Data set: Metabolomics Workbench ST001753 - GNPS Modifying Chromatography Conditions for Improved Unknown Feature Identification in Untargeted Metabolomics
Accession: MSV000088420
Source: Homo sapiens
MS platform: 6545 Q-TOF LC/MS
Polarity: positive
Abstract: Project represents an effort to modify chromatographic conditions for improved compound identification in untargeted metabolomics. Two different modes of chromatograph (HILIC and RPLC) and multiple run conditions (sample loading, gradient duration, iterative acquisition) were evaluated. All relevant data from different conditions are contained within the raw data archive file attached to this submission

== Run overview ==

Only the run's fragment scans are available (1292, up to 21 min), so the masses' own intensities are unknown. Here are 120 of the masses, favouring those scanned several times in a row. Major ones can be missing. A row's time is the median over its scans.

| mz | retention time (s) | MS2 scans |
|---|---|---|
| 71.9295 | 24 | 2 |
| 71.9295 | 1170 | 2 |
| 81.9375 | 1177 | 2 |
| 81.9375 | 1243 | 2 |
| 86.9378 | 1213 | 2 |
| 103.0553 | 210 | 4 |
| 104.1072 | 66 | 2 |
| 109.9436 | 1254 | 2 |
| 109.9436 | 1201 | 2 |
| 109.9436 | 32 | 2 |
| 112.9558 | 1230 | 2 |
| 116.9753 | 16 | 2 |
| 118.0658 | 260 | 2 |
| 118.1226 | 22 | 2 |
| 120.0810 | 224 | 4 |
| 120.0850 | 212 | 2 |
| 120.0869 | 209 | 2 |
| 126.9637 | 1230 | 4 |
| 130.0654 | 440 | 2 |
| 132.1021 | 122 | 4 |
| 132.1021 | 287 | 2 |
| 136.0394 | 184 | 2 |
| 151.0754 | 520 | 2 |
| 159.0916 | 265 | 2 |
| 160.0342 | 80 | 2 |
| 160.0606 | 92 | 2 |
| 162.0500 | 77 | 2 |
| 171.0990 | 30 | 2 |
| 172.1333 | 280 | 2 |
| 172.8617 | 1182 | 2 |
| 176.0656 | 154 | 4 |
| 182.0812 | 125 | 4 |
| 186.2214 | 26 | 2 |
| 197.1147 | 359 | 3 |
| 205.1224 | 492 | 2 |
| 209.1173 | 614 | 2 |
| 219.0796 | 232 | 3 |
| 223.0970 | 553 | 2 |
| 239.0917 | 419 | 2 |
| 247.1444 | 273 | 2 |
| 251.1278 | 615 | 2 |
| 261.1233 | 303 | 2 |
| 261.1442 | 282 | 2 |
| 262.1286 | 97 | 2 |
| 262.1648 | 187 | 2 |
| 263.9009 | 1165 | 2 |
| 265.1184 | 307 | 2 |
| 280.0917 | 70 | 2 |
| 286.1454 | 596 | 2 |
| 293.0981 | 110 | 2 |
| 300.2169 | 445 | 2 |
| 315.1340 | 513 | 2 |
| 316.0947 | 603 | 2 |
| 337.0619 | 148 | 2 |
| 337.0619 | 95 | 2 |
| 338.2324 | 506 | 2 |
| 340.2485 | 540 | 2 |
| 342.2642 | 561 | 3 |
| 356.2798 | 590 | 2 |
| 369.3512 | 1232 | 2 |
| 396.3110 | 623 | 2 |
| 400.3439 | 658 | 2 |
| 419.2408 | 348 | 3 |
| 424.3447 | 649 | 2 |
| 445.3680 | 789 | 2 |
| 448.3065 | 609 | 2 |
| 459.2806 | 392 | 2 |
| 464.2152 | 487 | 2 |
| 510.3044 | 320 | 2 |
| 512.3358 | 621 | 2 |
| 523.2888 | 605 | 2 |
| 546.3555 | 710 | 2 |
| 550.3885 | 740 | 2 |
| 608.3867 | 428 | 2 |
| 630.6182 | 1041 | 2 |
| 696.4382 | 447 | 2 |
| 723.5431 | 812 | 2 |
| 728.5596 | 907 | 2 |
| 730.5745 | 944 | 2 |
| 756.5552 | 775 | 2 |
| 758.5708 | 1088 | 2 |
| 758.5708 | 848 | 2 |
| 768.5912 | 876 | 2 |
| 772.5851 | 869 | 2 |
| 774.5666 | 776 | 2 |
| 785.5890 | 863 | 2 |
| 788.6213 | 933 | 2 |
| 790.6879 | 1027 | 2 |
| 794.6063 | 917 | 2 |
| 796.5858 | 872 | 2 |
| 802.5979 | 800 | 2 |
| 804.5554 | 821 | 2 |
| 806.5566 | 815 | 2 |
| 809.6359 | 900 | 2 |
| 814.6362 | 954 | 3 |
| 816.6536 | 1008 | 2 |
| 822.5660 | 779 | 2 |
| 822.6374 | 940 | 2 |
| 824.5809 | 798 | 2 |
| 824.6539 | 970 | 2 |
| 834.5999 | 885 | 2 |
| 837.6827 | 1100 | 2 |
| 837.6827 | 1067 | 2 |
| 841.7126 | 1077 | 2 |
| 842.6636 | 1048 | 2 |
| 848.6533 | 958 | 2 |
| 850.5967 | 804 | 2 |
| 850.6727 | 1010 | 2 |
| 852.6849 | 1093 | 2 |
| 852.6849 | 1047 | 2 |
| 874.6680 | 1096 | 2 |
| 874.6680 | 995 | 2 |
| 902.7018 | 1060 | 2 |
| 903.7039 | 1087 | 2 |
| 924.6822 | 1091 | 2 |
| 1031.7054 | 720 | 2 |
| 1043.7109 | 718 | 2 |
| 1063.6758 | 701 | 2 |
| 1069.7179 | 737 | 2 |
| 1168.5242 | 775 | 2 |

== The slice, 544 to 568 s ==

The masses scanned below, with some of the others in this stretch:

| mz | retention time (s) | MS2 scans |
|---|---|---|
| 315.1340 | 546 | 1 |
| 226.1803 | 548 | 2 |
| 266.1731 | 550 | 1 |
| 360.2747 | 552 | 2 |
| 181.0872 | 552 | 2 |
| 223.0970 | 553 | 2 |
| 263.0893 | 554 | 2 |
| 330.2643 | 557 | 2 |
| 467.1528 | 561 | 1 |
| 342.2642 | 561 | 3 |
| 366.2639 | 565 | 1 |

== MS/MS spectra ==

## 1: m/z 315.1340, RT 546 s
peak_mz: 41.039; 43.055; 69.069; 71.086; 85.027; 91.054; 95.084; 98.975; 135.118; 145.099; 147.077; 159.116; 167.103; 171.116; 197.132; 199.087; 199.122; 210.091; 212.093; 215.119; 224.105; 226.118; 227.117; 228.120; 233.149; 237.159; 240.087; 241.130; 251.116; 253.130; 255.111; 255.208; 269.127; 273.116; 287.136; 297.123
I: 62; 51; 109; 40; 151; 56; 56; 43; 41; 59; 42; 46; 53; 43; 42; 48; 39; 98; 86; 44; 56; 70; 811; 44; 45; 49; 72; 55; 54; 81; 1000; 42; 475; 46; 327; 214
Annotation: Ion C17H19N2O4+, likely [M+H]+ of C17H18N2O4; structure open.
Fragment ions: 41.039: C3H5+; 43.055: C3H7+; 69.069: C5H9+; 91.054: C7H7+; 147.077: C5H11N2O3+; 159.116: C12H15+; 171.116: C13H15+; 197.132: C15H17+; 199.087: C12H11N2O+; 210.091: C14H12NO+; 215.119: C13H15N2O+; 224.105: C15H14NO+ (C2H5NO3 lost); 227.117: C14H15N2O+ (C3H4O3 lost); 255.111: C15H15N2O2+ (C2H4O2 lost); 269.127: C16H17N2O2+ (CH2O2 lost); 297.123: C17H17N2O3+ (H2O lost)
Chance of each structure for C17H18N2O4 [M+H]+: 0.27 C=CC1=C(C)C(=O)NC1=Cc1[nH]c(C=O)c(CCC(=O)O)c1C; 0.06 C=CC1=C(C)C(=Cc2[nH]c(C=O)c(CCC(=O)O)c2C)NC1=O; 0.67 none of these

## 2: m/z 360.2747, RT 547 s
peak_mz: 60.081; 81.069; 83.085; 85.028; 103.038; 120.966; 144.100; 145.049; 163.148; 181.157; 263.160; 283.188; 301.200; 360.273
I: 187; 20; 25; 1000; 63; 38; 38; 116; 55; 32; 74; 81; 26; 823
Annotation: Level 3: CAR 12:0;O | C19H37NO5 | [M+H]+.
Fragment ions: 60.081: C3H10N+; 85.028: C4H5O2+; 103.038: C4H7O3+; 145.049: C6H9O4+; 163.148: C12H19+; 283.188: C16H27O4+; 360.273: C19H38NO5+ precursor

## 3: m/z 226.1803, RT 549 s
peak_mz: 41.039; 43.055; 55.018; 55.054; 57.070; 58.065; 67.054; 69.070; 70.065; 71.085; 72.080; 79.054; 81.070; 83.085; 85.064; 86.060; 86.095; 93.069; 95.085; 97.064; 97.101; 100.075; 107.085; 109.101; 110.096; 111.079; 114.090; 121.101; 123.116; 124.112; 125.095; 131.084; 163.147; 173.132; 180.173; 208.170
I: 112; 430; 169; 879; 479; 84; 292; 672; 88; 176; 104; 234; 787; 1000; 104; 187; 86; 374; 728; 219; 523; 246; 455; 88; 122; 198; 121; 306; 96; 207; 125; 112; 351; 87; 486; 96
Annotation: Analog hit: FA 13:1;O2 | [M+H-H2O]+ | delta -0.9840 | +HN -O. Ion formula C13H24NO2+. Suggests O replaced by NH (such as acid to amide). The link is tentative.
Fragment ions: 55.018: C3H3O+; 55.054: C4H7+; 57.070: C4H9+; 67.054: C5H7+; 69.070: C5H9+; 70.065: C4H8N+; 71.085: C5H11+; 72.080: C4H10N+; 79.054: C6H7+; 81.070: C6H9+; 83.085: C6H11+; 85.064: C5H9O+; 93.069: C7H9+; 95.085: C7H11+; 97.064: C6H9O+; 97.101: C7H13+; 100.075: C5H10NO+; 107.085: C8H11+; 109.101: C8H13+; 110.096: C7H12N+; 111.079: C7H11O+; 121.101: C9H13+; 124.112: C8H14N+; 125.095: C8H13O+; 163.147: C12H19+ (CH5NO2 lost)

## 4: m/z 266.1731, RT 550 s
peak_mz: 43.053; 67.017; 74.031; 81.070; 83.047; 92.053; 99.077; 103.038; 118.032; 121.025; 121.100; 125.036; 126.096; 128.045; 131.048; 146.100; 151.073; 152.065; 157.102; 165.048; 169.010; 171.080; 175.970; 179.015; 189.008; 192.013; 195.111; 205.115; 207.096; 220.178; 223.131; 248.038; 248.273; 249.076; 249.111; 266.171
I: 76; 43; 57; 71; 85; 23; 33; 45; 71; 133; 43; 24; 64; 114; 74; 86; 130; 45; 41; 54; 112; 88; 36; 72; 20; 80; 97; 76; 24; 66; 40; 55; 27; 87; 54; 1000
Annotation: Fragments with one fitting formula: 81.070 C6H9+, 43.053 C3H7+. Formula: undetermined. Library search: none.

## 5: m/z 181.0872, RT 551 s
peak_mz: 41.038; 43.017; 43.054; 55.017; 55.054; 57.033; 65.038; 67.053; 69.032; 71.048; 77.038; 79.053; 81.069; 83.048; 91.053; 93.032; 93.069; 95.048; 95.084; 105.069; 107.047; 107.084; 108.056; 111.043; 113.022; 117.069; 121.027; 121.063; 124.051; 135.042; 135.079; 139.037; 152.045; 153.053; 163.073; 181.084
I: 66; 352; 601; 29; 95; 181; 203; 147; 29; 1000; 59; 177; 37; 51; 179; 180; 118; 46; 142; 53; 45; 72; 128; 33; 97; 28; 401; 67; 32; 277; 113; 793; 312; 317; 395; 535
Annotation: Fragments with one fitting formula: 55.054 C4H7+, 43.054 C3H7+, 43.017 C2H3O+, 41.038 C3H5+. Formula: undetermined. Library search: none.

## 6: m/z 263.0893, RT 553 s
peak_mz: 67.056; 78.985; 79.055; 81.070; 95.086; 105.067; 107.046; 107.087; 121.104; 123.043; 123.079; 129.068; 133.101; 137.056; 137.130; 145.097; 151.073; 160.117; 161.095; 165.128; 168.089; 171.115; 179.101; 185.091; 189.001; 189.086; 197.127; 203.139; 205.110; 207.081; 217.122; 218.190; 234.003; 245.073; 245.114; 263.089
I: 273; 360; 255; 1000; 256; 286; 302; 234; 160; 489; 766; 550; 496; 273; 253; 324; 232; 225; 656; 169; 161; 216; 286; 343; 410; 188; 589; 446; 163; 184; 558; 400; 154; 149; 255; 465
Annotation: Tentative composition C12H16NaO5+.

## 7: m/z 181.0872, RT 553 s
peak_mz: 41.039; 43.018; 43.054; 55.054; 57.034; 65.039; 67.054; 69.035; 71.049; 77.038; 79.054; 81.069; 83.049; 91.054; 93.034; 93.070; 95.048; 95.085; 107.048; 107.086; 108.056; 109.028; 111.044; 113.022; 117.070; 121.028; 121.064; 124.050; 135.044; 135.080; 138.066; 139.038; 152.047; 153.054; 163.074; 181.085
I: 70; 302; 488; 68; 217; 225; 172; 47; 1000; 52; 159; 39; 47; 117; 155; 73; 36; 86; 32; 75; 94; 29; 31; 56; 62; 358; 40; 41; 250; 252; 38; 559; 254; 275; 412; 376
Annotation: Composition C10H13O3+; not identified further. May be an in-source fragment.
Fragment ions: 41.039: C3H5+; 43.018: C2H3O+; 43.054: C3H7+; 55.054: C4H7+; 57.034: C3H5O+; 65.039: C5H5+; 67.054: C5H7+; 71.049: C4H7O+; 77.038: C6H5+; 79.054: C6H7+; 83.049: C5H7O+ (C5H6O2 lost); 91.054: C7H7+ (C3H6O3 lost); 93.034: C6H5O+ (C4H8O2 lost); 93.070: C7H9+ (C3H4O3 lost); 95.085: C7H11+ (C3H2O3 lost); 107.086: C8H11+ (C2H2O3 lost); 117.070: C9H9+ (CH2O2 + H2O lost); 121.028: C7H5O2+ (C3H8O lost); 121.064: C8H9O+ (C2H4O2 lost); 135.044: C8H7O2+ (C2H6O lost); 135.080: C9H11O+ (CH2O2 lost); 139.038: C7H7O3+ (C3H6 lost); 152.047: C8H8O3+•; 153.054: C8H9O3+ (C2H4 lost); 163.074: C10H11O2+ (H2O lost); 181.085: C10H13O3+ precursor

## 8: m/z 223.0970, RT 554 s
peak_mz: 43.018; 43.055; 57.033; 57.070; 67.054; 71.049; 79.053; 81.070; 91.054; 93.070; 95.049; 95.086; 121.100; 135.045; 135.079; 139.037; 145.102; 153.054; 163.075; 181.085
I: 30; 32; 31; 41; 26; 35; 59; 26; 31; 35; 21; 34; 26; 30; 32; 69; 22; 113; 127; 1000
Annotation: Composition C12H15O4+; not identified further.
Fragment ions: 57.070: C4H9+; 79.053: C6H7+; 153.054: C8H9O3+ (C4H6O lost); 163.075: C10H11O2+ (C2H4O2 lost); 181.085: C10H13O3+ (C2H2O lost)

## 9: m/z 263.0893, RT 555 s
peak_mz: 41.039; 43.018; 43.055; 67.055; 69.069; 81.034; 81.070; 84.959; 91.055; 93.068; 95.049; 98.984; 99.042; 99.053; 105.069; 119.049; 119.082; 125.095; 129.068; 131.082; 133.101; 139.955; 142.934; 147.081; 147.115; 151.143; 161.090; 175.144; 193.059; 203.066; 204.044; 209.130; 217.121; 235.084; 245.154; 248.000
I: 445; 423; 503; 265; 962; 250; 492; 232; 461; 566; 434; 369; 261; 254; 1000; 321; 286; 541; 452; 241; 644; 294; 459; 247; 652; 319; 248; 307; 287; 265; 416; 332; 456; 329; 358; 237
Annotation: Composition C12H16NaO5+; not identified further.
Fragment ions: 41.039: C3H5+; 43.018: C2H3O+; 43.055: C3H7+; 67.055: C5H7+; 69.069: C5H9+; 81.034: C5H5O+; 81.070: C6H9+; 91.055: C7H7+; 95.049: C6H7O+; 99.042: C3H8NaO2+; 105.069: C8H9+; 119.049: C8H7O+; 133.101: C10H13+; 147.081: C10H11O+
Chance of each structure for C12H16O5 [M+Na]+: 0.11 CMPF, CCCc1oc(CCC(=O)O)c(C(=O)O)c1C; 0.04 CC(=O)OCC12COC(=O)C1(C)C1CCC2O1; 0.85 none of these

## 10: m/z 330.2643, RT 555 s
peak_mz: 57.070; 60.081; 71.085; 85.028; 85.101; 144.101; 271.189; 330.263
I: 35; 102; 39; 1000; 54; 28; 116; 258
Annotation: [M+H]+ of CAR 11:0, C18H35NO4 (rule-based lipid annotation).
Fragment ions: 60.081: C3H10N+; 85.028: C4H5O2+; 85.101: C6H13+; 271.189: C15H27O4+ (C3H9N lost); 330.263: C18H36NO4+ precursor

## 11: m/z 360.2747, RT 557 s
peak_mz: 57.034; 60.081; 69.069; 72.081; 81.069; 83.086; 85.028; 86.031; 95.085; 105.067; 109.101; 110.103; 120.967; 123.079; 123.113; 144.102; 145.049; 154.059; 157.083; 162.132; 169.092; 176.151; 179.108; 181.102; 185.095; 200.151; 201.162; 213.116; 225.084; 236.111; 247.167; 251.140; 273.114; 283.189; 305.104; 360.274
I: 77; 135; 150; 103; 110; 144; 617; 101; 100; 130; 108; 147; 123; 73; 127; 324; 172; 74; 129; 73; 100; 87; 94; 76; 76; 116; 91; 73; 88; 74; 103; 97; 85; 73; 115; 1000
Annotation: Level 3: CAR 12:0;O | C19H37NO5 | [M+H]+. The places of the oxygens and of any double bond are not determined.
Fragment ions: 57.034: C3H5O+; 60.081: C3H10N+; 69.069: C5H9+; 72.081: C4H10N+; 83.086: C6H11+; 85.028: C4H5O2+; 95.085: C7H11+; 109.101: C8H13+; 144.102: C7H14NO2+; 145.049: C6H9O4+; 181.102: C14H13+; 185.095: C13H13O+; 283.189: C16H27O4+; 360.274: C19H38NO5+ precursor

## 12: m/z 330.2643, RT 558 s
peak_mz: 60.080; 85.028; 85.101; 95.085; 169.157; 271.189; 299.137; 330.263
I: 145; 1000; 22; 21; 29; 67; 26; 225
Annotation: Level 3: CAR 11:0 | C18H35NO4 | [M+H]+.
Fragment ions: 60.080: C3H10N+; 85.028: C4H5O2+; 271.189: C15H27O4+ (C3H9N lost); 330.263: C18H36NO4+ precursor

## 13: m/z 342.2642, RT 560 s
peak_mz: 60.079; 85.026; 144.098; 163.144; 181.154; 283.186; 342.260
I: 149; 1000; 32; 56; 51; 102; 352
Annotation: Tentative composition C19H36NO4+. This ion alone may not settle the call. Some main peaks are unassigned, so the spectrum may be mixed.

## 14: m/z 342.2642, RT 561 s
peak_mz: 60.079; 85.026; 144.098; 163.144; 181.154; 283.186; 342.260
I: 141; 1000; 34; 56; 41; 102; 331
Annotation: Tentative composition C19H36NO4+. This ion alone may not settle the call. Some main peaks are unassigned, so the spectrum may be mixed.

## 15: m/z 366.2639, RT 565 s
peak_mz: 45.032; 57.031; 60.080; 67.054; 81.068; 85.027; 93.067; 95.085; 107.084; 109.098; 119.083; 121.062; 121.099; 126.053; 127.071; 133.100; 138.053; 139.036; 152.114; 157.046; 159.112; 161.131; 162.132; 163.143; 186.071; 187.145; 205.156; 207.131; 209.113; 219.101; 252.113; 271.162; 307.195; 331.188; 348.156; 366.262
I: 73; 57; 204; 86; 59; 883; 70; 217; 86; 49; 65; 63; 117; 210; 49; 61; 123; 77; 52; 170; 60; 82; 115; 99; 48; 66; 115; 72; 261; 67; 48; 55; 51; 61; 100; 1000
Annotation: Tentative composition C21H36NO4+.

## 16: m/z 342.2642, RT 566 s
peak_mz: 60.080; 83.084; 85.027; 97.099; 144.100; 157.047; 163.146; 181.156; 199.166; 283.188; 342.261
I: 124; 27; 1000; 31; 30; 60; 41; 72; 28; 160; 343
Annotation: acylcarnitine; CAR 12:1; C19H35NO4; [M+H]+.
Fragment ions: 60.080: C3H10N+; 342.261: C19H36NO4+ precursor

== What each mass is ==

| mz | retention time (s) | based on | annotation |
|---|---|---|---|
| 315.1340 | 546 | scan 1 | probably C17H18N2O4 [M+H]+ |
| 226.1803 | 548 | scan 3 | C13H24NO2+ |
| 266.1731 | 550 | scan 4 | unknown |
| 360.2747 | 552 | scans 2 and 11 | CAR 12:0;O, C19H37NO5 [M+H]+ |
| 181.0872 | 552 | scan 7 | C10H13O3+ |
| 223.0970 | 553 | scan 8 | C12H15O4+ |
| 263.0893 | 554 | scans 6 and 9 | tentatively C12H16NaO5+ |
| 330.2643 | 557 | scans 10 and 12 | CAR 11:0, C18H35NO4 [M+H]+ |
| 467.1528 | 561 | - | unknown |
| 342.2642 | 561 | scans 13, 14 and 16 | CAR 12:1, C19H35NO4 [M+H]+ |
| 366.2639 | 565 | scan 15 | tentatively C21H36NO4+ |